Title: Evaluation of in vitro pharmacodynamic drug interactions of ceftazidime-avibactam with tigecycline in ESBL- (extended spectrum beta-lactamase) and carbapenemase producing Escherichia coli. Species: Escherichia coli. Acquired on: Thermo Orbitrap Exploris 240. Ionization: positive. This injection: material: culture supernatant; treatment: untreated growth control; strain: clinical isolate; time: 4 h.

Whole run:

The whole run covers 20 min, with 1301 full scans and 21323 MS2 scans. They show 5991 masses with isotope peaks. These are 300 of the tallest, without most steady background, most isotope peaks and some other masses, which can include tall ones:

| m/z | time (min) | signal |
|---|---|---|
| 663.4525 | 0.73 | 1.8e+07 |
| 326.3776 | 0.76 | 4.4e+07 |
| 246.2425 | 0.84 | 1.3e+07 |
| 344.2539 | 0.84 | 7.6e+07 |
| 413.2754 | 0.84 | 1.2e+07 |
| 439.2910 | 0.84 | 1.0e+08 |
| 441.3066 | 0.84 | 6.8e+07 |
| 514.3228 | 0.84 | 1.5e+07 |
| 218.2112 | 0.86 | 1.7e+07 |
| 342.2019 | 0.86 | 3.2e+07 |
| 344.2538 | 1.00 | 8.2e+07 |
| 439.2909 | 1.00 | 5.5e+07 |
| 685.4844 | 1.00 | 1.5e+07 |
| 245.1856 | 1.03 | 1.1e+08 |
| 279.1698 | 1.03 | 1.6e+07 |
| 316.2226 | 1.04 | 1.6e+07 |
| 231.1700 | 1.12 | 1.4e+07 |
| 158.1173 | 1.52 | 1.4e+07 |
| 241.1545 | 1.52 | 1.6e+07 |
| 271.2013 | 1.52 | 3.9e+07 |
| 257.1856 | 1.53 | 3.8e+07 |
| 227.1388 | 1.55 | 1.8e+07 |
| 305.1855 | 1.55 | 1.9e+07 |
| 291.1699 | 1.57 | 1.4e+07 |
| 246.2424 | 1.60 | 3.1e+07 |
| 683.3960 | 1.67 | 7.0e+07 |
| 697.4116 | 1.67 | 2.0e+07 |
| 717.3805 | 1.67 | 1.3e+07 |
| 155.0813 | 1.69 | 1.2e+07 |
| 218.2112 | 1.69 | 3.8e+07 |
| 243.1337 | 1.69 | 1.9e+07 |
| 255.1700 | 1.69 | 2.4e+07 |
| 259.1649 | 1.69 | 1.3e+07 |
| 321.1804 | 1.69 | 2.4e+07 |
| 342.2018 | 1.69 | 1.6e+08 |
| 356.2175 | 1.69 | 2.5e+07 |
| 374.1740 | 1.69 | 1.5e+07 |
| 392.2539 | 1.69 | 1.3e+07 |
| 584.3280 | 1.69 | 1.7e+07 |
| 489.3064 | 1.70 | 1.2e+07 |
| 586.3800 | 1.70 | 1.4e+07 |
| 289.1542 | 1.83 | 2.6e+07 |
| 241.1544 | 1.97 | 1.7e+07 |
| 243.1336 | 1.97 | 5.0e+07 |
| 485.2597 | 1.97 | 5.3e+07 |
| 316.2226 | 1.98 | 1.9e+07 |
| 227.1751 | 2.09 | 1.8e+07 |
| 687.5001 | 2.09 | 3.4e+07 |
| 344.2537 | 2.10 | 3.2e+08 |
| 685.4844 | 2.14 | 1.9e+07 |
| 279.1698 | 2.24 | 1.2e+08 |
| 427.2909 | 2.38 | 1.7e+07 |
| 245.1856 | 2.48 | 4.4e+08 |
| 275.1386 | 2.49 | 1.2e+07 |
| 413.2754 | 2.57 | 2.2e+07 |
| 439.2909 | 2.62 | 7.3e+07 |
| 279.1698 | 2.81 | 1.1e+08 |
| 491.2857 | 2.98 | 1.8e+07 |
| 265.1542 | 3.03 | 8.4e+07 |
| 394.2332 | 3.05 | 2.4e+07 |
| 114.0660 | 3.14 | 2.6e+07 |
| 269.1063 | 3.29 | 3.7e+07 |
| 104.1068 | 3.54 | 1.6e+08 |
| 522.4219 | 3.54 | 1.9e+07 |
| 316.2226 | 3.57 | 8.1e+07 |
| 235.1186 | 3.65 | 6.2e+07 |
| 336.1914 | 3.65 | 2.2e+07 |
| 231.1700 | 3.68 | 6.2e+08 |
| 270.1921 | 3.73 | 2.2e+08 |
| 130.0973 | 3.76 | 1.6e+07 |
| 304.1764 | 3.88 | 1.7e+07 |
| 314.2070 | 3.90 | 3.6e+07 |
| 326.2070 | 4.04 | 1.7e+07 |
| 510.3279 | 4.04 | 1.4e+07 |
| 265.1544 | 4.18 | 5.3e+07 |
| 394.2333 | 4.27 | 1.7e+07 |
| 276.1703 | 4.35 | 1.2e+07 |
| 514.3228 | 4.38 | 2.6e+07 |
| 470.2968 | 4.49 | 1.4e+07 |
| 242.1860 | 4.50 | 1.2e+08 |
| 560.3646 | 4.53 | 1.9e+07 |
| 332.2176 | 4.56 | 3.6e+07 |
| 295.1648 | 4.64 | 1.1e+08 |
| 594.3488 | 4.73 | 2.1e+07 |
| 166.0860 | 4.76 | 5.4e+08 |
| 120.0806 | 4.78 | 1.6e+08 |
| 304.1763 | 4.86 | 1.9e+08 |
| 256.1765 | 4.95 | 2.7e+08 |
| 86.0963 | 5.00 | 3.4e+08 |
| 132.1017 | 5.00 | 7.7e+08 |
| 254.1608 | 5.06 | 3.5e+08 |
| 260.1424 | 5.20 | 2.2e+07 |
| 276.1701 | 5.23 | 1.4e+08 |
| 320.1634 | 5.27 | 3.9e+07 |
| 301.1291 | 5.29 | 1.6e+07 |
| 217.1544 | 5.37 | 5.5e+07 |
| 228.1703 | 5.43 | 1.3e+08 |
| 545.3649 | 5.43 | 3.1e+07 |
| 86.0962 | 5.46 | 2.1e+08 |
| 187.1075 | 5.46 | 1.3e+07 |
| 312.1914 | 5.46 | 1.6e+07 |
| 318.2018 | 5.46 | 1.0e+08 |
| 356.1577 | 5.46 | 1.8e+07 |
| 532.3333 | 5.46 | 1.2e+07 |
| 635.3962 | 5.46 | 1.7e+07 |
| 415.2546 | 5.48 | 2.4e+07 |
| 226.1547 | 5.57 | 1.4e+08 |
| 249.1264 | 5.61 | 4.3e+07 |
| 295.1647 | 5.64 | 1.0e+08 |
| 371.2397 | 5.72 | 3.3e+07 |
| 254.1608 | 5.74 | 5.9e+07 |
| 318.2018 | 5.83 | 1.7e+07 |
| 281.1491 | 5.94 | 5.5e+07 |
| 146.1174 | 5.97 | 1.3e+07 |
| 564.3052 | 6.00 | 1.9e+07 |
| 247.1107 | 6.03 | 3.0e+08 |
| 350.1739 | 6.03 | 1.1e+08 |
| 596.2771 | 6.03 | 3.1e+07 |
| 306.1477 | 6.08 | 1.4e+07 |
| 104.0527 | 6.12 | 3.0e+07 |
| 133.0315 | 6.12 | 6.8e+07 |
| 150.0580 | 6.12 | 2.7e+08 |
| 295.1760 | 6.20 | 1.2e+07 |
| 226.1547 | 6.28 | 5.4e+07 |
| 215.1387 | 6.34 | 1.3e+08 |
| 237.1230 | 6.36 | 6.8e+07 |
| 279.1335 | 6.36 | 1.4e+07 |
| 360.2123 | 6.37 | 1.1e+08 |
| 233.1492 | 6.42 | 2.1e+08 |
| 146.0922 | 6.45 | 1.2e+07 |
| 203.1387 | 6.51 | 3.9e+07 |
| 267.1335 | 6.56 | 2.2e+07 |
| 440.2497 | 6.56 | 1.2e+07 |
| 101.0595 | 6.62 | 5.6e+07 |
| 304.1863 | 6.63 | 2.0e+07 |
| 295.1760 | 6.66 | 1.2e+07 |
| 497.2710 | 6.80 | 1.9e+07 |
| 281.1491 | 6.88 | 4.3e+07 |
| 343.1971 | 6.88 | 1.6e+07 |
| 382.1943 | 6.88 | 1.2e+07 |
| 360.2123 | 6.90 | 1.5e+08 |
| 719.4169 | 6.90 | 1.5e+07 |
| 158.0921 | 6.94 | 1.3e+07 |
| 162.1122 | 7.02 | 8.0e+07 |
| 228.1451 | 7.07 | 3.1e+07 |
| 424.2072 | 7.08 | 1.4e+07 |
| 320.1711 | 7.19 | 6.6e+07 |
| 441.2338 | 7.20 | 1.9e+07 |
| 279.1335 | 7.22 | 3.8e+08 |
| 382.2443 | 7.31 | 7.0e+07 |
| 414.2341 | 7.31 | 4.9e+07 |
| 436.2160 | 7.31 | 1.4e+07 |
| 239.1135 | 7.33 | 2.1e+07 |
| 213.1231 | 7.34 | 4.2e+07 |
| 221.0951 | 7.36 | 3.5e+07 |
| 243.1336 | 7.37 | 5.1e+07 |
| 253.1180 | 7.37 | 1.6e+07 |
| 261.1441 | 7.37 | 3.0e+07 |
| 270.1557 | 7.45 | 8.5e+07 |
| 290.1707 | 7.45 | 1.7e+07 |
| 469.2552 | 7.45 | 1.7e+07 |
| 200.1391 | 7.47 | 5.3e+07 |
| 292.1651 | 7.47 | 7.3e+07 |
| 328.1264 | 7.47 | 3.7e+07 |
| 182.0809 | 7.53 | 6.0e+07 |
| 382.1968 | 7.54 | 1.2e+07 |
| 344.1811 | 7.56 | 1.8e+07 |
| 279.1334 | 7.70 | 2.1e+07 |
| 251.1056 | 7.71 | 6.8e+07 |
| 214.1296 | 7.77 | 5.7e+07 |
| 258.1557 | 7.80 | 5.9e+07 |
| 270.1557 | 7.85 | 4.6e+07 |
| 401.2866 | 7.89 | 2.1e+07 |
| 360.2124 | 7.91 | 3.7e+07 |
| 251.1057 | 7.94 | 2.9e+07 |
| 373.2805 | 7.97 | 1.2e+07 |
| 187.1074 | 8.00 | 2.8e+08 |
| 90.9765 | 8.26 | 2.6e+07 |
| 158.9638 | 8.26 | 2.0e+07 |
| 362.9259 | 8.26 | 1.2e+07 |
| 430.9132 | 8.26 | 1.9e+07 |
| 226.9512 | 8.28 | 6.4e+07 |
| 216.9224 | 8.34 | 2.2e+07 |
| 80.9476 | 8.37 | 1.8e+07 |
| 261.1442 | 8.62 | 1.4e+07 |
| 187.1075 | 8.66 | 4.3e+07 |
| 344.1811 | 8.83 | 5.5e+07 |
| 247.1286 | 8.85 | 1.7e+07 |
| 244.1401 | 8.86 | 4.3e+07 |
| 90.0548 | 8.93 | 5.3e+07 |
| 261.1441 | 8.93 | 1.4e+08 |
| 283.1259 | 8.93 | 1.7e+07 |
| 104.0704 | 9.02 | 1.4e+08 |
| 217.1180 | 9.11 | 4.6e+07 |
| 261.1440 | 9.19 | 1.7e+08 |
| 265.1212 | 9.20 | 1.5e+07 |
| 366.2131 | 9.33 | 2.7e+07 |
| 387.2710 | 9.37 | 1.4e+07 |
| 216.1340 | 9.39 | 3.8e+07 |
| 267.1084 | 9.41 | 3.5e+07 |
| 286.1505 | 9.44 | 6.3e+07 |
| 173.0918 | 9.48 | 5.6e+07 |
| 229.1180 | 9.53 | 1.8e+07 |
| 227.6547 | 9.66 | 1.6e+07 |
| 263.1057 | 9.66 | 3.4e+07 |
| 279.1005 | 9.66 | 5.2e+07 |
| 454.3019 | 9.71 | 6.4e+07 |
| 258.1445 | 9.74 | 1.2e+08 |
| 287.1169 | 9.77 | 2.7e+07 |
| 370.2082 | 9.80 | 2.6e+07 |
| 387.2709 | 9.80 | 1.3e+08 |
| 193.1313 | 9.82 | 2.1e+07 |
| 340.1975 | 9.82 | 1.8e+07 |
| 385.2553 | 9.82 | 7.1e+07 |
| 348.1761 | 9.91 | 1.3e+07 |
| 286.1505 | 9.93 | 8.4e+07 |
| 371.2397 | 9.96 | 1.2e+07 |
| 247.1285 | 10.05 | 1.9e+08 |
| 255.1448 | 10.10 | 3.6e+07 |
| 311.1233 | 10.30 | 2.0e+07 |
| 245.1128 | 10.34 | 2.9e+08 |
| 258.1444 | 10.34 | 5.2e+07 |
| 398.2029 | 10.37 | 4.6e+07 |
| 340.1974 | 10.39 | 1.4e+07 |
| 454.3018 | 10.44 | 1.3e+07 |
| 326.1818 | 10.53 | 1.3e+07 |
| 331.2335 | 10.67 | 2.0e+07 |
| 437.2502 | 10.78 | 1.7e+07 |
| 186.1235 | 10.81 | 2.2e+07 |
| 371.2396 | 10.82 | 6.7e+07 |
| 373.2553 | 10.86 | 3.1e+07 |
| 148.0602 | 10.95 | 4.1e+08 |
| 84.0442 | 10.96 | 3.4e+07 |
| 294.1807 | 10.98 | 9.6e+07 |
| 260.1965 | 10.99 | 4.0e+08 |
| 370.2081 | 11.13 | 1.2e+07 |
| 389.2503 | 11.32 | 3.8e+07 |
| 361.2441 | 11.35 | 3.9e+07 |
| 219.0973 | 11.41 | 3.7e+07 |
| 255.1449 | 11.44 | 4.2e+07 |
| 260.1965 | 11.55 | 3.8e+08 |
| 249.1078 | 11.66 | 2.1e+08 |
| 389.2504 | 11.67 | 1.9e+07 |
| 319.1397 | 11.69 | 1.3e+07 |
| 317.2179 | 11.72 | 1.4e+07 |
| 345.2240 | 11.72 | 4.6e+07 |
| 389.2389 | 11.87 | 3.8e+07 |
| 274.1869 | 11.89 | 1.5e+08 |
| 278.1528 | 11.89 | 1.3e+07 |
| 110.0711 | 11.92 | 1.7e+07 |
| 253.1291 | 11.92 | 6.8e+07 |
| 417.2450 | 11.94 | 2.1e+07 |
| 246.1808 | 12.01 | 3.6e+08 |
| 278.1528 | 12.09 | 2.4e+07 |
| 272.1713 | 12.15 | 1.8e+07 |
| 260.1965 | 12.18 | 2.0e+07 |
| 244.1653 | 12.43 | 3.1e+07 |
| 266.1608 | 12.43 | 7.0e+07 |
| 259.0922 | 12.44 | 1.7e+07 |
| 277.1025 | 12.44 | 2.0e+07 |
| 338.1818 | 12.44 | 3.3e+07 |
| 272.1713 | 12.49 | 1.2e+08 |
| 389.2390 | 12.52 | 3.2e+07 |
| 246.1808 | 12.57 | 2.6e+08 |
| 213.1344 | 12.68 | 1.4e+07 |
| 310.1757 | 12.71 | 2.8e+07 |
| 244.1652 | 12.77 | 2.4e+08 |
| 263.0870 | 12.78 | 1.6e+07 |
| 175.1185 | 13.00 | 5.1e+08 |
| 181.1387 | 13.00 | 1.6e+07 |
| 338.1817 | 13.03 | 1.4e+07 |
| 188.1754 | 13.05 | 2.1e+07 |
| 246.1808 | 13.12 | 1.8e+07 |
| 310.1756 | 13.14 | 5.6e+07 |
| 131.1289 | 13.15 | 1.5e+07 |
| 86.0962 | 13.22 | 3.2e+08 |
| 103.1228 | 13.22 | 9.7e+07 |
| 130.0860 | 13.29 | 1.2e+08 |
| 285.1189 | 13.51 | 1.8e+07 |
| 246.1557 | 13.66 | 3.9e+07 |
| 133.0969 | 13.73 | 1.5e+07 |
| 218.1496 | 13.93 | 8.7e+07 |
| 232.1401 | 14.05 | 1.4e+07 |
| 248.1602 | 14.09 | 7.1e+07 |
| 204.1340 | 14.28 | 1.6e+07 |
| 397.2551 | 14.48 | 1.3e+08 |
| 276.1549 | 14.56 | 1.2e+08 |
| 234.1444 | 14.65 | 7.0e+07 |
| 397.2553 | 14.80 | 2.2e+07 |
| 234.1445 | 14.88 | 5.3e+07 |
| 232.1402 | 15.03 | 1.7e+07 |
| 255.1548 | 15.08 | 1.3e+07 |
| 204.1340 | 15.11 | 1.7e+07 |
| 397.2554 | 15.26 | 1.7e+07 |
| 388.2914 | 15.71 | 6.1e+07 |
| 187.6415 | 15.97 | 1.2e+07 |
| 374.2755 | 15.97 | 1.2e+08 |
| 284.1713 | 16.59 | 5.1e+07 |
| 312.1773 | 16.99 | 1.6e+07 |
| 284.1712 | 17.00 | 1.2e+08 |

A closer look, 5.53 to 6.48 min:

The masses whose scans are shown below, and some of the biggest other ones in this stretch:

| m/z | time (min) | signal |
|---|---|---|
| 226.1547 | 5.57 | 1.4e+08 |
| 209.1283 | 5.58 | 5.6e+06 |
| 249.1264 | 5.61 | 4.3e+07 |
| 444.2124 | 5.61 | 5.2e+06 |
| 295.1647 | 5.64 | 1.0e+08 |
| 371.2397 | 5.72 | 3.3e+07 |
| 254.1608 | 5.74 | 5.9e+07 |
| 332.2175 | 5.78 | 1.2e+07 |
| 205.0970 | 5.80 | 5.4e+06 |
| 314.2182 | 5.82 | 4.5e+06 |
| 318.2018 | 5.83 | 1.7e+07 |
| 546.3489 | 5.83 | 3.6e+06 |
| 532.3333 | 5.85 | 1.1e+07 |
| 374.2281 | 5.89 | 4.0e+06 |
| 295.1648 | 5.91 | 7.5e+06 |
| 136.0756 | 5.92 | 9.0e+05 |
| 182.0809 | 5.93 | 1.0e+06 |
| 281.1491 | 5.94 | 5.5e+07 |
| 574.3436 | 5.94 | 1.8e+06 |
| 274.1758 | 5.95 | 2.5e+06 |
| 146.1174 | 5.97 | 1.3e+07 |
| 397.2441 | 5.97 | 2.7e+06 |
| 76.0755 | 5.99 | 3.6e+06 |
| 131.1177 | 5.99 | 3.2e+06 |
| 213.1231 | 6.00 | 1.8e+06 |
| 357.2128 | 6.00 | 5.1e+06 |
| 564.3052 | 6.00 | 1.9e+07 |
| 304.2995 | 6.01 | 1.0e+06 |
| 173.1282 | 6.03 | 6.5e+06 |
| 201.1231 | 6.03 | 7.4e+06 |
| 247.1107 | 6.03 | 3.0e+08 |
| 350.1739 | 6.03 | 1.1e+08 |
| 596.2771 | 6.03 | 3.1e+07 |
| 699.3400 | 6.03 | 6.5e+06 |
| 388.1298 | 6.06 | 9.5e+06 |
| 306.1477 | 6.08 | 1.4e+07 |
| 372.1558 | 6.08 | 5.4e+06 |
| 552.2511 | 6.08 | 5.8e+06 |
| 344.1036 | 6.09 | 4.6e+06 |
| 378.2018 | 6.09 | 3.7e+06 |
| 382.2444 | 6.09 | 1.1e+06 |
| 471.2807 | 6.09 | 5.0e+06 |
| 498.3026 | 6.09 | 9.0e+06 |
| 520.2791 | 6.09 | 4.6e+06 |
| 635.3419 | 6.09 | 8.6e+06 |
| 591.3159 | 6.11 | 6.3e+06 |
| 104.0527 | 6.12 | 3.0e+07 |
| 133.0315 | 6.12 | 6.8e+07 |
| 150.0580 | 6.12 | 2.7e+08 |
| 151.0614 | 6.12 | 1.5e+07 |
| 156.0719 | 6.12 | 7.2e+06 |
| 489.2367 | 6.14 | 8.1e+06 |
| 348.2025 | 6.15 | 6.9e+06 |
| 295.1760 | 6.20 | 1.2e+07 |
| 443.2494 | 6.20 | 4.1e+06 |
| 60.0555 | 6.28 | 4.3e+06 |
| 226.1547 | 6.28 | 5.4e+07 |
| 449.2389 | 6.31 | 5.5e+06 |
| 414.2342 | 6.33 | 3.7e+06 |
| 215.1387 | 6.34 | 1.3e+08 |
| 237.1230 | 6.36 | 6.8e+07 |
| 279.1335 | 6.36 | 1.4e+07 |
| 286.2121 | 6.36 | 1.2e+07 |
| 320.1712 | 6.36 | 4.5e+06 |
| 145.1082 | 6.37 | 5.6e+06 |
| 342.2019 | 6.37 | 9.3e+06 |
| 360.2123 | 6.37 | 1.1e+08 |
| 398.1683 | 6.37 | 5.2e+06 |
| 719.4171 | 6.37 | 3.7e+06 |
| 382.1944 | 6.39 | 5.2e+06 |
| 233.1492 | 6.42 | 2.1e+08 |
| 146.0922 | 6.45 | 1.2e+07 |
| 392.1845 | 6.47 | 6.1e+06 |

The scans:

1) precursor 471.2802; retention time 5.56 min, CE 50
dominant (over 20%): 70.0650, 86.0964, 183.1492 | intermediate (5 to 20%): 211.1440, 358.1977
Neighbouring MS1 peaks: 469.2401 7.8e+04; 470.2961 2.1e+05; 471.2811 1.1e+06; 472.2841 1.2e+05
Ion C22H39N4O7+, likely [M+H]+ of C22H38N4O7; structure open.
Peaks: 358.1977 = C16H28N3O6+ loss of C6H11NO; 211.1440 = C11H19N2O2+; 183.1492 = C10H19N2O+; 86.0964 = C5H12N+; 70.0650 = C4H8N+

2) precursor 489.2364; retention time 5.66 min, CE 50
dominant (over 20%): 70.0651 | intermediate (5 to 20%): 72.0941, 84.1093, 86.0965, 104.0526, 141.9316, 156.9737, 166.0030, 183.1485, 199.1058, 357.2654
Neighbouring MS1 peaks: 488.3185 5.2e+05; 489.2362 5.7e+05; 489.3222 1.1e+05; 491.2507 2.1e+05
Ion C21H37N4O7S+, likely [M+H]+ of C21H36N4O7S; structure open. Class: Polypeptides. This scan alone may not settle the call.
Chance of each structure for C21H36N4O7S [M+H]+: CCC(C)C(NC(=O)C1CCCN1C(=O)C(N)CCSC)C(=O)NC(CCC(=O)O)C(=O)O (in silico) 13%; something else 87%
Peaks: 183.1485 = C10H19N2O+; 104.0526 = C4H10NS+; 86.0965 = C5H12N+; 70.0651 = C4H8N+

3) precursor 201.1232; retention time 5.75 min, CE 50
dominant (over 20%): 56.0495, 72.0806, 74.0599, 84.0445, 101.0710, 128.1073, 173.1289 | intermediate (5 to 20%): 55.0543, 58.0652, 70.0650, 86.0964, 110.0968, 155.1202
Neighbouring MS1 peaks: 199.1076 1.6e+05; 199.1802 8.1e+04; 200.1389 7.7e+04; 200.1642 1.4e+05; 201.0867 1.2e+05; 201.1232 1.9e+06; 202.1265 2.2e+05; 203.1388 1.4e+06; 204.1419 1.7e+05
Composition C9H17N2O3+; not identified further. Class: Carboxylic acids and derivatives.
Peaks: 173.1289 = C8H17N2O2+ loss of CO; 128.1073 = C7H14NO+ loss of C2H3NO2; 110.0968 = C7H12N+ loss of C2H5NO3; 101.0710 = C4H9N2O+ loss of C5H8O2; 86.0964 = C5H12N+ loss of C4H5NO3; 84.0445 = C4H6NO+ loss of C5H11NO2; 74.0599 = C3H8NO+ loss of C6H9NO2; 72.0806 = C4H10N+ loss of C5H7NO3; 70.0650 = C4H8N+ loss of C5H9NO3; 58.0652 = C3H8N+ loss of C6H9NO3; 56.0495 = C3H6N+ loss of C6H11NO3; 55.0543 = C4H7+ loss of C5H10N2O3

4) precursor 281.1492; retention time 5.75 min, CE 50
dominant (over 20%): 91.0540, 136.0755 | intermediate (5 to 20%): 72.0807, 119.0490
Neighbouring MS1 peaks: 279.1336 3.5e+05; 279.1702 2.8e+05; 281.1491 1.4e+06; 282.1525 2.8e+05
Tyrosyl-Valine, C14H20N2O4, [M+H]+, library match (level 2). SMILES CC(C)C(NC(=O)C(N)Cc1ccc(O)cc1)C(=O)O.
Peaks: 136.0755 = C8H10NO+ tyrosine immonium; 119.0490 = C8H7O+ loss of C6H14N2O3; 91.0540 = C7H7+ benzyl/tropylium; 72.0807 = C4H10N+ valine immonium

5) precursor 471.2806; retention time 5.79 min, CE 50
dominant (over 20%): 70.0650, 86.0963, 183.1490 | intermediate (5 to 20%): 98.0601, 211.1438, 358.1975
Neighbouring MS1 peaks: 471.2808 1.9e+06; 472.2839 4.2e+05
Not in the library, but it fragments like diprotin A (CCC(C)C(N)C(=O)N1CCCC1C(=O)NC(C(=O)O)C(C)CC) offset by +129.0426 = +C5H7NO3. Formula C22H38N4O7, [M+H]+. Treat the relationship as a lead only.
Peaks: 358.1975 = C16H28N3O6+ loss of C6H11NO; 211.1438 = C11H19N2O2+; 183.1490 = C10H19N2O+; 98.0601 = C5H8NO+; 86.0963 = C5H12N+; 70.0650 = C4H8N+

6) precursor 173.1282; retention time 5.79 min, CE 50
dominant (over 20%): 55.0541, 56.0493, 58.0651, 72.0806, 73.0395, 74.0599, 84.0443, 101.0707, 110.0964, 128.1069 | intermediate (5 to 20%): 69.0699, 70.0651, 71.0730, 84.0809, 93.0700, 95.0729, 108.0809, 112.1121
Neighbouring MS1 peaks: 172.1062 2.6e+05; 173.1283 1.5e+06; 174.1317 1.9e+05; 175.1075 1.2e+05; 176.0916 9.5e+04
Composition C8H17N2O2+; not identified further.
Peaks: 128.1069 = C7H14NO+ loss of CH3NO; 112.1121 = C7H14N+ loss of CH3NO2; 110.0964 = C7H12N+ loss of CH5NO2; 108.0809 = C7H10N+; 101.0707 = C4H9N2O+ loss of C4H8O; 93.0700 = C7H9+; 84.0809 = C5H10N+ loss of C3H7NO2; 84.0443 = C4H6NO+ loss of C4H11NO; 74.0599 = C3H8NO+ loss of C5H9NO; 73.0395 = C2H5N2O+ loss of C6H12O; 72.0806 = C4H10N+ loss of C4H7NO2; 70.0651 = C4H8N+ loss of C4H9NO2; 69.0699 = C5H9+ loss of C3H8N2O2; 58.0651 = C3H8N+ loss of C5H9NO2; 56.0493 = C3H6N+ loss of C5H11NO2; 55.0541 = C4H7+ loss of C4H10N2O2

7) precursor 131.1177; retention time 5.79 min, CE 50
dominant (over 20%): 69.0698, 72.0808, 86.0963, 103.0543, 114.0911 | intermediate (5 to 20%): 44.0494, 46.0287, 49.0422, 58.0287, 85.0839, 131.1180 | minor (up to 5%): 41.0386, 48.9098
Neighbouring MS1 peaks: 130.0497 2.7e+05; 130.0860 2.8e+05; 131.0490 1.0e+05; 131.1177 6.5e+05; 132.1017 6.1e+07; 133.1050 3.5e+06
Ion C6H15N2O+, likely [M+H]+ of C6H14N2O; structure open. Class: Carboxylic acids and derivatives.
Chance of each structure for C6H14N2O [M+H]+: N-(5-aminopentyl)formamide, NCCCCCNC=O 45%; something else 55%
Peaks: 131.1180 = C6H15N2O+ precursor; 114.0911 = C6H12NO+ loss of NH3; 86.0963 = C5H12N+ loss of CH3NO; 72.0808 = C4H10N+ loss of C2H5NO; 69.0698 = C5H9+ loss of CH6N2O; 58.0287 = C2H4NO+ loss of C4H11N; 46.0287 = CH4NO+ loss of C5H11N; 44.0494 = C2H6N+ loss of C4H9NO; 41.0386 = C3H5+ loss of C3H10N2O

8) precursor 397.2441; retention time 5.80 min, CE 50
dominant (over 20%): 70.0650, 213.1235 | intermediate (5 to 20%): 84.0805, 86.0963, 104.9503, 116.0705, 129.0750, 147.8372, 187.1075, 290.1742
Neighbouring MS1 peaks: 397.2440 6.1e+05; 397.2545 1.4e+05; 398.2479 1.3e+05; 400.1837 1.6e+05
Ion C19H33N4O5+, likely [M+H]+ of C19H32N4O5; structure open.
Chance of each structure for C19H32N4O5 [M+H]+: CC(C)CC(N)C(=O)NC(C)C(=O)N1CCCC1C(=O)N1CCCC1C(=O)O (in silico) 5%; CC(C)CC(NC(=O)C(C)N)C(=O)N1CCCC1C(=O)N1CCCC1C(=O)O (in silico) 4%; CCC(C)C(NC(=O)C(C)N)C(=O)N1CCCC1C(=O)N1CCCC1C(=O)O (in silico) 4%; CCC(C)C(N)C(=O)NC(C)C(=O)N1CCCC1C(=O)N1CCCC1C(=O)O (in silico) 3%; something else 84%
Peaks: 290.1742 = C17H24NO3+ loss of C2H9N3O2; 213.1235 = C10H17N2O3+ loss of C9H16N2O2; 187.1075 = C8H15N2O3+; 116.0705 = C5H10NO2+; 86.0963 = C5H12N+; 84.0805 = C5H10N+; 70.0650 = C4H8N+

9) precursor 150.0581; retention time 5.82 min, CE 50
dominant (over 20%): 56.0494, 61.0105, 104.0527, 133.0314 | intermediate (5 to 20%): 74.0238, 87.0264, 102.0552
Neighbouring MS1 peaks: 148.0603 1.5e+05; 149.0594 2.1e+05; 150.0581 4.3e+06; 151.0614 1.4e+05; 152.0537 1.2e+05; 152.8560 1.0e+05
C5H11NO2S, seen as [M+H]+. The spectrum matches Methionine, CSCCC(N)C(=O)O (MSI level 2). Class: Organic acids and derivatives / Carboxylic acids and derivatives.
Peaks: 133.0314 = C5H9O2S+ loss of NH3; 104.0527 = C4H10NS+ loss of CH2O2; 102.0552 = C4H8NO2+ loss of CH4S; 87.0264 = C4H7S+ loss of CH5NO2; 74.0238 = C2H4NO2+ loss of C3H8S; 61.0105 = C2H5S+ loss of C3H7NO2; 56.0494 = C3H6N+ loss of C2H6O2S

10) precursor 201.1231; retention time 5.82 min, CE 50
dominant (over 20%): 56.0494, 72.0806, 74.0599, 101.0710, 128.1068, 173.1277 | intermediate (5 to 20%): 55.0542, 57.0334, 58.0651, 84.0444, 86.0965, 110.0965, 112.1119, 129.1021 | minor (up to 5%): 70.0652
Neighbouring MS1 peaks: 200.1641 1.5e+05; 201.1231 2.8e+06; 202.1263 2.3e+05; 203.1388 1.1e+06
Composition C9H17N2O3+; not identified further.
Chance of each structure for C9H16N2O3 [M+H]+: 3-[(1R)-1-hydroxyethyl]-6-propan-2-ylpiperazine-2,5-dione, CC(C)C1NC(=O)C(C(C)O)NC1=O 15%; something else 85%
Peaks: 173.1277 = C8H17N2O2+ loss of CO; 129.1021 = C6H13N2O+ loss of C3H4O2; 128.1068 = C7H14NO+ loss of C2H3NO2; 112.1119 = C7H14N+ loss of C2H3NO3; 110.0965 = C7H12N+ loss of C2H5NO3; 101.0710 = C4H9N2O+ loss of C5H8O2; 86.0965 = C5H12N+ loss of C4H5NO3; 84.0444 = C4H6NO+ loss of C5H11NO2; 74.0599 = C3H8NO+ loss of C6H9NO2; 72.0806 = C4H10N+ loss of C5H7NO3; 70.0652 = C4H8N+ loss of C5H9NO3; 58.0651 = C3H8N+ loss of C6H9NO3; 57.0334 = C3H5O+ loss of C6H12N2O2; 56.0494 = C3H6N+ loss of C6H11NO3; 55.0542 = C4H7+ loss of C5H10N2O3

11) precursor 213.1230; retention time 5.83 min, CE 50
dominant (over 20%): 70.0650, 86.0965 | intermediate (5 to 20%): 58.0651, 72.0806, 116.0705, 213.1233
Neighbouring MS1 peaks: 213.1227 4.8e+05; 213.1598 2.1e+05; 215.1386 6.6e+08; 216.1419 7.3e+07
Composition C10H17N2O3+; not identified further. Class: Carboxylic acids and derivatives.
Peaks: 213.1233 = C10H17N2O3+ precursor; 116.0705 = C5H10NO2+ loss of C5H7NO; 86.0965 = C5H12N+ loss of C5H5NO3; 72.0806 = C4H10N+ loss of C6H7NO3; 70.0650 = C4H8N+ loss of C6H9NO3; 58.0651 = C3H8N+ loss of C7H9NO3

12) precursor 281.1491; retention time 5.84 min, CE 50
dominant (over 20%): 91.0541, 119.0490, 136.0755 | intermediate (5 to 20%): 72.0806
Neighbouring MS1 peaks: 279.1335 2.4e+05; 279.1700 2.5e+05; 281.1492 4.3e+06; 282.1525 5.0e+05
Neutral formula C14H20N2O4 ([M+H]+); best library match Tyrosyl-Valine, SMILES OC(=O)C(NC(=O)C(N)Cc1ccc(O)cc1)C(C)C.
Peaks: 136.0755 = C8H10NO+ tyrosine immonium; 119.0490 = C8H7O+ loss of C6H14N2O3; 91.0541 = C7H7+ benzyl/tropylium; 72.0806 = C4H10N+ valine immonium

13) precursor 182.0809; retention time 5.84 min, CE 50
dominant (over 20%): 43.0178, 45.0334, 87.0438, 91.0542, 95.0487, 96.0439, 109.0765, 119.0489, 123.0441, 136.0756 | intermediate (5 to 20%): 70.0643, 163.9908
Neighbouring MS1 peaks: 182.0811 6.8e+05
Ion C9H12NO3+, likely [M+H]+ of C9H11NO3; structure open.
Chance of each structure for C9H11NO3 [M+H]+: Tyrosine, NC(Cc1ccc(O)cc1)C(=O)O 19%; o-Tyrosine, NC(Cc1ccccc1O)C(=O)O 5%; something else 76%
Peaks: 136.0756 = C8H10NO+ loss of CH2O2; 123.0441 = C7H7O2+ loss of C2H5NO; 119.0489 = C8H7O+ loss of CH5NO2; 96.0439 = C5H6NO+ loss of C4H6O2; 95.0487 = C6H7O+ loss of C3H5NO2; 91.0542 = C7H7+ loss of C2H5NO3; 87.0438 = C4H7O2+ loss of C5H5NO; 70.0643 = C4H8N+ loss of C5H4O3; 45.0334 = C2H5O+ loss of C7H7NO2; 43.0178 = C2H3O+ loss of C7H9NO2

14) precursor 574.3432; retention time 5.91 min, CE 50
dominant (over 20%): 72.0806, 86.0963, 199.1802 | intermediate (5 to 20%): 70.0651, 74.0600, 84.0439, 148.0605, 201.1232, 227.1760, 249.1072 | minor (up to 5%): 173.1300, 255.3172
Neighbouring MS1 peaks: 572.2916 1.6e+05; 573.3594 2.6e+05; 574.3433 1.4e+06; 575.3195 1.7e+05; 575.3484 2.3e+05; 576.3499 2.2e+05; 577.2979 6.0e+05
Composition C26H48N5O9+; not identified further.
Peaks: 249.1072 = C9H17N2O6+; 227.1760 = C12H23N2O2+; 201.1232 = C9H17N2O3+; 199.1802 = C11H23N2O+; 148.0605 = C5H10NO4+; 86.0963 = C5H12N+; 84.0439 = C4H6NO+; 74.0600 = C3H8NO+; 72.0806 = C4H10N+; 70.0651 = C4H8N+

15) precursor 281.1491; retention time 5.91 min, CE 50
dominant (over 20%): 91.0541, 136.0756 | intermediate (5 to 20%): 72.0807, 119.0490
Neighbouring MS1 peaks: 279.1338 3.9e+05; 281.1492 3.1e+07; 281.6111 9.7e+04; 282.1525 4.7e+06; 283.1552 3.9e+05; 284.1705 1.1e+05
Neutral formula C14H20N2O4 ([M+H]+); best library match Tyrosyl-Valine, SMILES CC(C)C(NC(=O)C(N)Cc1ccc(O)cc1)C(=O)O.
Peaks: 136.0756 = C8H10NO+ tyrosine immonium; 119.0490 = C8H7O+ loss of C6H14N2O3; 91.0541 = C7H7+ benzyl/tropylium; 72.0807 = C4H10N+ valine immonium

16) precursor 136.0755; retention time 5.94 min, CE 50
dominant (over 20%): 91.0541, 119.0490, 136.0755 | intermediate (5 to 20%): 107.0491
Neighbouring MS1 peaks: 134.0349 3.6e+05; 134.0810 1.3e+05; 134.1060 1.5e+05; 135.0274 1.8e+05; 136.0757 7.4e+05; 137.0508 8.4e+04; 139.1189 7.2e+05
Composition C8H10NO+; not identified further. Possibly formed in the source.
Peaks: 136.0755 = C8H10NO+ precursor; 119.0490 = C8H7O+ loss of NH3; 107.0491 = C7H7O+ loss of CH3N; 91.0541 = C7H7+ loss of CH3NO

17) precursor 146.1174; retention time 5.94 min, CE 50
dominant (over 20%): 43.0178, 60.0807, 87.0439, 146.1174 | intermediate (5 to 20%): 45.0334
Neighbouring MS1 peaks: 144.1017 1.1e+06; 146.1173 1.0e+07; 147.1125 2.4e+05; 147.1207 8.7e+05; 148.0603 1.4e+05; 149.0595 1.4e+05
Composition C7H16NO2+; not identified further.
Peaks: 146.1174 = C7H16NO2+ precursor; 87.0439 = C4H7O2+ loss of C3H9N; 60.0807 = C3H10N+ loss of C4H6O2; 45.0334 = C2H5O+ loss of C5H11NO; 43.0178 = C2H3O+ loss of C5H13NO

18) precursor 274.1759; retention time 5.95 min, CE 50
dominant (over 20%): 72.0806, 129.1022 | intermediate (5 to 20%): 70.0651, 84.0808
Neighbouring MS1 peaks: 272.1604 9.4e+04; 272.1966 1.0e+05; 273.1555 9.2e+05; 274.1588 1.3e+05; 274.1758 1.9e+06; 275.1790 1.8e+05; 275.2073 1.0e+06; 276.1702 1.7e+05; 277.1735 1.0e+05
Ion C12H24N3O4+, likely [M+H]+ of C12H23N3O4; structure open.
Chance of each structure for C12H23N3O4 [M+H]+: Gly-Val-Val, CC(C)C(NC(=O)C(NC(=O)CN)C(C)C)C(=O)O 9%; Val-Gly-Val, CC(C)C(N)C(=O)NCC(=O)NC(C(=O)O)C(C)C 5%; something else 86%
Peaks: 129.1022 = C6H13N2O+ loss of C6H11NO3; 84.0808 = C5H10N+ loss of C7H14N2O4; 72.0806 = C4H10N+; 70.0651 = C4H8N+

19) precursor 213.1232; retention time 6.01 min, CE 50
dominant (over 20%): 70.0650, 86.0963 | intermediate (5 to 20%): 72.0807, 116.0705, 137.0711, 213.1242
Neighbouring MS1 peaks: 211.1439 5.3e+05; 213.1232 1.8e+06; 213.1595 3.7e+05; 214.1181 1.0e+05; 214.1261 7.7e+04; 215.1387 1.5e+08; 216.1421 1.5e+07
Composition C10H17N2O3+; not identified further.
Peaks: 213.1242 = C10H17N2O3+ precursor; 137.0711 = C7H9N2O+ loss of C3H8O2; 116.0705 = C5H10NO2+ loss of C5H7NO; 86.0963 = C5H12N+ loss of C5H5NO3; 72.0807 = C4H10N+ loss of C6H7NO3; 70.0650 = C4H8N+ loss of C6H9NO3

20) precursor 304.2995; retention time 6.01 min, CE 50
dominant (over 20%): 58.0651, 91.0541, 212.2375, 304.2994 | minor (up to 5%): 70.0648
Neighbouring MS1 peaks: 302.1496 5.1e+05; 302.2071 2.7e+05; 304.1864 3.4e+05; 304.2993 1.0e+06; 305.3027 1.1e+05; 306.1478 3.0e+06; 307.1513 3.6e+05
Composition C21H38N+; not identified further. Class: Benzene and substituted derivatives.
Peaks: 304.2994 = C21H38N+ precursor; 212.2375 = C14H30N+ loss of C7H8; 91.0541 = C7H7+; 70.0648 = C4H8N+; 58.0651 = C3H8N+

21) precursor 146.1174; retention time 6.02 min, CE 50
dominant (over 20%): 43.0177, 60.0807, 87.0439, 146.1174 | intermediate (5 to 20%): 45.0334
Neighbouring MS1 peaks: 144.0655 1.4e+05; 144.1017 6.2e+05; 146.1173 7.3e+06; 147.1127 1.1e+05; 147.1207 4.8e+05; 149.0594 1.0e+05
Composition C7H16NO2+; not identified further.
Peaks: 146.1174 = C7H16NO2+ precursor; 87.0439 = C4H7O2+ loss of C3H9N; 60.0807 = C3H10N+ loss of C4H6O2; 45.0334 = C2H5O+ loss of C5H11NO; 43.0177 = C2H3O+ loss of C5H13NO

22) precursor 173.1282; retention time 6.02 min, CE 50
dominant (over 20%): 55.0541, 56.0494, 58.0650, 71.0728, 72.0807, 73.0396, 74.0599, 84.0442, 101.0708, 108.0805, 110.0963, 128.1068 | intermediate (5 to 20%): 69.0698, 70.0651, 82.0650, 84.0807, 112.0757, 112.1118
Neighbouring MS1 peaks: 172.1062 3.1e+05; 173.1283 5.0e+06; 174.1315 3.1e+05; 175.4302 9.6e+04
Composition C8H17N2O2+; not identified further.
Peaks: 128.1068 = C7H14NO+ loss of CH3NO; 112.1118 = C7H14N+ loss of CH3NO2; 112.0757 = C6H10NO+ loss of C2H7NO; 110.0963 = C7H12N+ loss of CH5NO2; 108.0805 = C7H10N+; 101.0708 = C4H9N2O+ loss of C4H8O; 84.0807 = C5H10N+ loss of C3H7NO2; 84.0442 = C4H6NO+ loss of C4H11NO; 82.0650 = C5H8N+ loss of C3H9NO2; 74.0599 = C3H8NO+ loss of C5H9NO; 73.0396 = C2H5N2O+ loss of C6H12O; 72.0807 = C4H10N+ loss of C4H7NO2; 70.0651 = C4H8N+ loss of C4H9NO2; 69.0698 = C5H9+ loss of C3H8N2O2; 58.0650 = C3H8N+ loss of C5H9NO2; 56.0494 = C3H6N+ loss of C5H11NO2; 55.0541 = C4H7+ loss of C4H10N2O2

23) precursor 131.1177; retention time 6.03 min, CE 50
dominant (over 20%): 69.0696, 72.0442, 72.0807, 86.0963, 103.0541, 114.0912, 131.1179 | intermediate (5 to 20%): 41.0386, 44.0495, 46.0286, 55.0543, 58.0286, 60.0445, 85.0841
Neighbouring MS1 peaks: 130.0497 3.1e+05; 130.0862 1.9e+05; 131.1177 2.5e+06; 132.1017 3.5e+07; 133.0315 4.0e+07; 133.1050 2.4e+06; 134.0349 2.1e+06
Ion C6H15N2O+, likely [M+H]+ of C6H14N2O; structure open. Class: Carboxylic acids and derivatives.
Chance of each structure for C6H14N2O [M+H]+: N-acetylputrescine, CC(=O)NCCCCN 12%; N-(5-aminopentyl)formamide, NCCCCCNC=O 4%; something else 84%
Peaks: 131.1179 = C6H15N2O+ precursor; 114.0912 = C6H12NO+ loss of NH3; 86.0963 = C5H12N+ loss of CH3NO; 72.0807 = C4H10N+ loss of C2H5NO; 72.0442 = C3H6NO+ loss of C3H9N; 69.0696 = C5H9+ loss of CH6N2O; 60.0445 = C2H6NO+ loss of C4H9N; 58.0286 = C2H4NO+ loss of C4H11N; 55.0543 = C4H7+ loss of C2H8N2O; 46.0286 = CH4NO+ loss of C5H11N; 44.0495 = C2H6N+ loss of C4H9NO; 41.0386 = C3H5+ loss of C3H10N2O

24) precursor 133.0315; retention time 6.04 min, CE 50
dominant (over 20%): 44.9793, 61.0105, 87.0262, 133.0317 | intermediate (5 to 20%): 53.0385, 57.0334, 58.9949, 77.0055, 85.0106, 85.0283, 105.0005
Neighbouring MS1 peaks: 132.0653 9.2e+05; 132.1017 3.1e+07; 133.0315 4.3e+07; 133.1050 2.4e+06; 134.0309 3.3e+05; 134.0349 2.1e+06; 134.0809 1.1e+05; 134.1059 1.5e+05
This mass peaks at the same time as that of scan 9, and the two masses fit one molecule, C5H11NO2S, as [M+H]+ there and [M+H-NH3]+ here. The ion is then C5H9O2S+.
Peaks: 133.0317 = C5H9O2S+ precursor; 105.0005 = C3H5O2S+ loss of C2H4; 87.0262 = C4H7S+ loss of CH2O2; 85.0283 = C4H5O2+ loss of CH4S; 85.0106 = C4H5S+ loss of CH4O2; 77.0055 = C2H5OS+ loss of C3H4O; 61.0105 = C2H5S+ loss of C3H4O2; 58.9949 = C2H3S+ loss of C3H6O2; 57.0334 = C3H5O+ loss of C2H4OS; 53.0385 = C4H5+ loss of CH4O2S; 44.9793 = CHS+ loss of C4H8O2

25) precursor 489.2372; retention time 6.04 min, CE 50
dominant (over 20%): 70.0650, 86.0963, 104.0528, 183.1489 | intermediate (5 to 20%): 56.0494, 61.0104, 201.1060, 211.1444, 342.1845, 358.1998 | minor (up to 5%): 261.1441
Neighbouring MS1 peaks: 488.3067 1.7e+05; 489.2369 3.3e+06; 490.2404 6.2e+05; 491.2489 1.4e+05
Ion C21H37N4O7S+, likely [M+H]+ of C21H36N4O7S; structure open. Class: Polypeptides.
Chance of each structure for C21H36N4O7S [M+H]+: CCC(C)C(NC(=O)C1CCCN1C(=O)C(N)CCSC)C(=O)NC(CCC(=O)O)C(=O)O (in silico) 15%; something else 85%
Peaks: 358.1998 = C13H32N3O6S+ loss of C8H5NO; 342.1845 = C16H28N3O3S+ loss of C5H9NO4; 261.1441 = C11H21N2O5+; 211.1444 = C11H19N2O2+; 201.1060 = C9H17N2OS+; 183.1489 = C10H19N2O+; 104.0528 = C4H10NS+; 86.0963 = C5H12N+; 70.0650 = C4H8N+; 61.0104 = C2H5S+; 56.0494 = C3H6N+

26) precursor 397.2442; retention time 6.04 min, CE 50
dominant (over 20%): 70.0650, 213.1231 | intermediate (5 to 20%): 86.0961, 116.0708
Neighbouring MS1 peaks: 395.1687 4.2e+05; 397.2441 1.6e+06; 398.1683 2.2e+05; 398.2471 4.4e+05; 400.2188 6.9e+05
Ion C19H33N4O5+, likely [M+H]+ of C19H32N4O5; structure open. Class: Polypeptides.
Chance of each structure for C19H32N4O5 [M+H]+: CC(C)CC(N)C(=O)NC(C)C(=O)N1CCCC1C(=O)N1CCCC1C(=O)O (in silico) 5%; CC(C)CC(NC(=O)C(C)N)C(=O)N1CCCC1C(=O)N1CCCC1C(=O)O (in silico) 4%; CCC(C)C(NC(=O)C(C)N)C(=O)N1CCCC1C(=O)N1CCCC1C(=O)O (in silico) 4%; CCC(C)C(N)C(=O)NC(C)C(=O)N1CCCC1C(=O)N1CCCC1C(=O)O (in silico) 3%; something else 84%
Peaks: 213.1231 = C10H17N2O3+ loss of C9H16N2O2; 116.0708 = C5H10NO2+; 86.0961 = C5H12N+; 70.0650 = C4H8N+

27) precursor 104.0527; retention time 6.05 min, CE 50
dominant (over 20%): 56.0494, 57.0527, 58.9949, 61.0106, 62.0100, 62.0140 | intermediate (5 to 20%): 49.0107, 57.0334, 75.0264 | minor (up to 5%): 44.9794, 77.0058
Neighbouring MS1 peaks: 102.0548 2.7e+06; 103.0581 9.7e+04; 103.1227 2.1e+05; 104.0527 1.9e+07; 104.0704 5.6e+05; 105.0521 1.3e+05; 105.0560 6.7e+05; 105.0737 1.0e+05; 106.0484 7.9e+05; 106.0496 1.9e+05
This mass peaks at the same time as that of scan 9, whose fragments include this mass, so it may be a piece formed before the scan. From this scan alone: Composition C4H10NS+; not identified further. Possibly formed in the source.
Peaks: 75.0264 = C3H7S+ loss of CH3N; 61.0106 = C2H5S+ loss of C2H5N; 58.9949 = C2H3S+ loss of C2H7N; 56.0494 = C3H6N+ loss of CH4S; 49.0107 = CH5S+ loss of C3H5N; 44.9794 = CHS+ loss of C3H9N

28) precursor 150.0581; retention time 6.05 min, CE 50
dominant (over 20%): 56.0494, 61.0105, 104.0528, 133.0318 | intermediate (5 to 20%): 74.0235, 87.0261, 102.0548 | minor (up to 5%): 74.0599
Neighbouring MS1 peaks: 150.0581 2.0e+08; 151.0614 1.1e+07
C5H11NO2S, seen as [M+H]+. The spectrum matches Methionine, CSCCC(N)C(=O)O (MSI level 2). (Organic acids and derivatives > Carboxylic acids and derivatives).
Peaks: 133.0318 = C5H9O2S+ loss of NH3; 104.0528 = C4H10NS+ loss of CH2O2; 102.0548 = C4H8NO2+ loss of CH4S; 87.0261 = C4H7S+ loss of CH5NO2; 74.0599 = C3H8NO+ loss of C2H4OS; 74.0235 = C2H4NO2+ loss of C3H8S; 61.0105 = C2H5S+ loss of C3H7NO2; 56.0494 = C3H6N+ loss of C2H6O2S

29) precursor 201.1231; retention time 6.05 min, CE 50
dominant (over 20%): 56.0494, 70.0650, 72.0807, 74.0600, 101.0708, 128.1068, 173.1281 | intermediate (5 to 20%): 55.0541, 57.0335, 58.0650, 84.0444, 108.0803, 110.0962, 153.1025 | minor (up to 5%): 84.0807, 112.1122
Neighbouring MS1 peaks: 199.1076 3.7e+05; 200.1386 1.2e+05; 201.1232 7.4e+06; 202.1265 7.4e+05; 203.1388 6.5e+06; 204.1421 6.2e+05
Composition C9H17N2O3+; not identified further.
Peaks: 173.1281 = C8H17N2O2+ loss of CO; 153.1025 = C8H13N2O+ loss of CH4O2; 128.1068 = C7H14NO+ loss of C2H3NO2; 112.1122 = C7H14N+ loss of C2H3NO3; 110.0962 = C7H12N+ loss of C2H5NO3; 108.0803 = C7H10N+ loss of C2H7NO3; 101.0708 = C4H9N2O+ loss of C5H8O2; 84.0807 = C5H10N+ loss of C4H7NO3; 84.0444 = C4H6NO+ loss of C5H11NO2; 74.0600 = C3H8NO+ loss of C6H9NO2; 72.0807 = C4H10N+ loss of C5H7NO3; 70.0650 = C4H8N+ loss of C5H9NO3; 58.0650 = C3H8N+ loss of C6H9NO3; 57.0335 = C3H5O+ loss of C6H12N2O2; 56.0494 = C3H6N+ loss of C6H11NO3; 55.0541 = C4H7+ loss of C5H10N2O3

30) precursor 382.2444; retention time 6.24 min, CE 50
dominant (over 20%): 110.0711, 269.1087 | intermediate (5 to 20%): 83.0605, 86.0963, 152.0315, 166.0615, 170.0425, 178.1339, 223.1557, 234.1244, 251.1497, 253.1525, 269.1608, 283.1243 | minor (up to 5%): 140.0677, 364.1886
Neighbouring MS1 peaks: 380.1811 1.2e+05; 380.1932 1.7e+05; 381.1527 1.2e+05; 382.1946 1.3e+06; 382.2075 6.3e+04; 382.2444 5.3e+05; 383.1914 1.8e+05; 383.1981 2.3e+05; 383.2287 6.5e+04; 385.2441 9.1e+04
Ion C18H32N5O4+, likely [M+H]+ of C18H31N5O4; structure open. Class: Polypeptides. The spectrum may be mixed.
Chance of each structure for C18H31N5O4 [M+H]+: CC(C)CC(N)C(=O)NC(Cc1cnc[nH]1)C(=O)NC(CC(C)C)C(=O)O 15%; CCC(C)C(NC(=O)C(Cc1cnc[nH]1)NC(=O)C(N)CC(C)C)C(=O)O 9%; CCC(C)C(N)C(=O)NC(Cc1cnc[nH]1)C(=O)NC(CC(C)C)C(=O)O 5%; CCC(C)C(N)C(=O)NC(Cc1cnc[nH]1)C(=O)NC(C(=O)O)C(C)CC 4%; something else 67%
Peaks: 269.1608 = C12H21N4O3+ loss of C6H11NO; 253.1525 = C11H19N5O2+•; 251.1497 = C12H19N4O2+ loss of C6H13NO2; 234.1244 = C14H18O3+•; 223.1557 = C11H19N4O+ loss of C7H13NO3; 178.1339 = C10H16N3+; 166.0615 = C7H8N3O2+; 110.0711 = C5H8N3+; 86.0963 = C5H12N+; 83.0605 = C4H7N2+

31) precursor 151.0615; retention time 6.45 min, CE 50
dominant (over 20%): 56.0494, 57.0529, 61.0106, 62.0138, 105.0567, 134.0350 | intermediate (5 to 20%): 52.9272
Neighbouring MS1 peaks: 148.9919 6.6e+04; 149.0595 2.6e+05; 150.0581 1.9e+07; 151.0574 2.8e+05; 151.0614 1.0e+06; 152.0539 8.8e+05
Composition C5H12NO2S+; not identified further. The selected precursor is its M+1 isotope peak.

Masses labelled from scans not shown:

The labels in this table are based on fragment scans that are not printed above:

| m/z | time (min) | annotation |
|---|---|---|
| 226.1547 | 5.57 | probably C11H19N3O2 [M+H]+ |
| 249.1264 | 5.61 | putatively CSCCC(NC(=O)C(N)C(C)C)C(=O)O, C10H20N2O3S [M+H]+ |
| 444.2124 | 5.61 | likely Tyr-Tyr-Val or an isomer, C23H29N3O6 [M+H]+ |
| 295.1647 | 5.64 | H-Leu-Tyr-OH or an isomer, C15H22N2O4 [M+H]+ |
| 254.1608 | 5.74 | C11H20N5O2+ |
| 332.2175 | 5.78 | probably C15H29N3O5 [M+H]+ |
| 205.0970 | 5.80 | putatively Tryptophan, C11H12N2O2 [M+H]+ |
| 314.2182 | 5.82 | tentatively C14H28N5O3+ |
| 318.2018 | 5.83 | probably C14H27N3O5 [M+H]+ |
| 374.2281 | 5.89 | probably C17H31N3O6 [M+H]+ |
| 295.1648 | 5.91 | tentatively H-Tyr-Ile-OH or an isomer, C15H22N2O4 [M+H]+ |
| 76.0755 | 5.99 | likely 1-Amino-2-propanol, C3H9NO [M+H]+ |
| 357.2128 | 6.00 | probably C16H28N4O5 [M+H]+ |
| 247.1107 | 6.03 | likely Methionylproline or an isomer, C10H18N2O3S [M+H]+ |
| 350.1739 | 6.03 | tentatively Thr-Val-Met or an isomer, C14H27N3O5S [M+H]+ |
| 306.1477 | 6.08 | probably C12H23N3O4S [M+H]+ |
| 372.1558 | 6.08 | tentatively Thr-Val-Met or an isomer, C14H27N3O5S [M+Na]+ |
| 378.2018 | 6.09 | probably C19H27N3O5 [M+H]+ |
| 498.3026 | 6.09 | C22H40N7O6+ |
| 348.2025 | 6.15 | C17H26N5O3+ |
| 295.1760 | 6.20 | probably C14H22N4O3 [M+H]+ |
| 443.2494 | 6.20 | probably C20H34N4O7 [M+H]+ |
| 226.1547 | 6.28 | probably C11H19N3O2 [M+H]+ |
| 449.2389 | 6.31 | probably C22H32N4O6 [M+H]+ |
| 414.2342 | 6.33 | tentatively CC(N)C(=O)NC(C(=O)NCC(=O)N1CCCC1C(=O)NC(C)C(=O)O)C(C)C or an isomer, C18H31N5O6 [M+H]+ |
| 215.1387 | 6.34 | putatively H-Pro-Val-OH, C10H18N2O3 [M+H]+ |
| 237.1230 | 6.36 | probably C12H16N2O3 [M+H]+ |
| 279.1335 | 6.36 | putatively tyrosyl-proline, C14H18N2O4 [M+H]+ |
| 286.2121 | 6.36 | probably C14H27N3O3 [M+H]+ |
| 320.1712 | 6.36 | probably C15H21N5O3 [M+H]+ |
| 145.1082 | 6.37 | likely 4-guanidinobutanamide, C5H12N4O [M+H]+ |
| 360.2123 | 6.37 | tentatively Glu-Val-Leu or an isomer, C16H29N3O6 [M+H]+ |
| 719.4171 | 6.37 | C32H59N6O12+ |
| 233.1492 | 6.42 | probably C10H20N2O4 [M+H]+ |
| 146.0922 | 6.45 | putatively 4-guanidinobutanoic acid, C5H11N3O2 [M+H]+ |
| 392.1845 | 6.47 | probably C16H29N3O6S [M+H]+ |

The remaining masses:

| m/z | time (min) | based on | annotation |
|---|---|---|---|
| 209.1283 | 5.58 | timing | probably [M+H-NH3]+ of the molecule that gives 226.1547 (C11H19N3O2) |
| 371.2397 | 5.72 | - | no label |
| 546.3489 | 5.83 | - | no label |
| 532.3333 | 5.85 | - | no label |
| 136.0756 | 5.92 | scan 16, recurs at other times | C8H10NO+ (perhaps background, or a peak's tail) |
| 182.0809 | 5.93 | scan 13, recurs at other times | probably C9H11NO3 [M+H]+ (perhaps background, or a peak's tail) |
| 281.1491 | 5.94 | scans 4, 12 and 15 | putatively Tyrosyl-Valine, C14H20N2O4 [M+H]+ |
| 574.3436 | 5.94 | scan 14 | C26H48N5O9+ |
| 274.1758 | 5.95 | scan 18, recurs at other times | probably C12H23N3O4 [M+H]+ (perhaps background, or a peak's tail) |
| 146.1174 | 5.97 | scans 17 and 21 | C7H16NO2+ |
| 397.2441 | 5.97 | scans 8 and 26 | probably C19H32N4O5 [M+H]+ |
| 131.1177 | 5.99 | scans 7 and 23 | probably C6H14N2O [M+H]+ |
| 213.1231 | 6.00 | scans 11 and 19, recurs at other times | C10H17N2O3+ (perhaps background, or a peak's tail) |
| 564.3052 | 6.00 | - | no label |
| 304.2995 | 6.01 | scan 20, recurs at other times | C21H38N+ (perhaps background, or a peak's tail) |
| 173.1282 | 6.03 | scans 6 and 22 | C8H17N2O2+ |
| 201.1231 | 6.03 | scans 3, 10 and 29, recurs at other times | C9H17N2O3+ (perhaps background, or a peak's tail) |
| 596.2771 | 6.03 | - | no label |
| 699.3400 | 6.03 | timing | probably [2M+H]+ of the molecule that gives 350.1739 (tentatively Thr-Val-Met or an isomer) |
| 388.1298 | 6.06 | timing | probably [M+K]+ of the molecule that gives 350.1739 (tentatively Thr-Val-Met or an isomer) |
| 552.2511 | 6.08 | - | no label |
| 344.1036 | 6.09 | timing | probably [M+K]+ of the molecule that gives 306.1477 (C12H23N3O4S) |
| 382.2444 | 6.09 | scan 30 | probably C18H31N5O4 [M+H]+ (the spectrum may be mixed) |
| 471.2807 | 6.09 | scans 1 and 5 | probably C22H38N4O7 [M+H]+ |
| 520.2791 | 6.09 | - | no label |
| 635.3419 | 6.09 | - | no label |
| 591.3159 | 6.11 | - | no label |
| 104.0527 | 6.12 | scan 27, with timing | C4H10NS+, probably an in-source fragment of the molecule that gives 150.0580 (putatively Methionine) |
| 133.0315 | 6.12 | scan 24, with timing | probably [M+H-NH3]+ of the molecule that gives 150.0580 (putatively Methionine) |
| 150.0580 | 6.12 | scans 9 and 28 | putatively Methionine, C5H11NO2S [M+H]+ |
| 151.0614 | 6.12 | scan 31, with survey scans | probably an isotope peak of 150.0580 |
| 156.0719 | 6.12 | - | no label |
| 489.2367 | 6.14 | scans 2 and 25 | probably C21H36N4O7S [M+H]+ |
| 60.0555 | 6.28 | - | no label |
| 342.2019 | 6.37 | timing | probably [M+H-H2O]+ of the molecule that gives 360.2123 (tentatively Glu-Val-Leu or an isomer) |
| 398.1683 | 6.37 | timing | probably [M+K]+ of the molecule that gives 360.2123 (tentatively Glu-Val-Leu or an isomer) |
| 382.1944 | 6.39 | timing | probably [M+Na]+ of the molecule that gives 360.2123 (tentatively Glu-Val-Leu or an isomer) |

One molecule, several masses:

- At 5.57 min, 2 masses probably come from one molecule, C11H19N3O2: 226.1547 [M+H]+ and 209.1283 [M+H-NH3]+.
- At 6.03 min, 3 masses probably come from one molecule, tentatively Thr-Val-Met or an isomer (C14H27N3O5S): 350.1739 [M+H]+, 388.1298 [M+K]+ and 699.3400 [2M+H]+.
- At 6.08 min, 2 masses probably come from one molecule, C12H23N3O4S: 306.1477 [M+H]+ and 344.1036 [M+K]+.
- At 6.12 min, 3 masses probably come from one molecule, putatively Methionine (C5H11NO2S): 150.0580 [M+H]+, 133.0315 [M+H-NH3]+ and 104.0527 fragment.
- At 6.37 min, 4 masses probably come from one molecule, tentatively Glu-Val-Leu or an isomer (C16H29N3O6): 360.2123 [M+H]+, 382.1944 [M+Na]+, 398.1683 [M+K]+ and 342.2019 [M+H-H2O]+.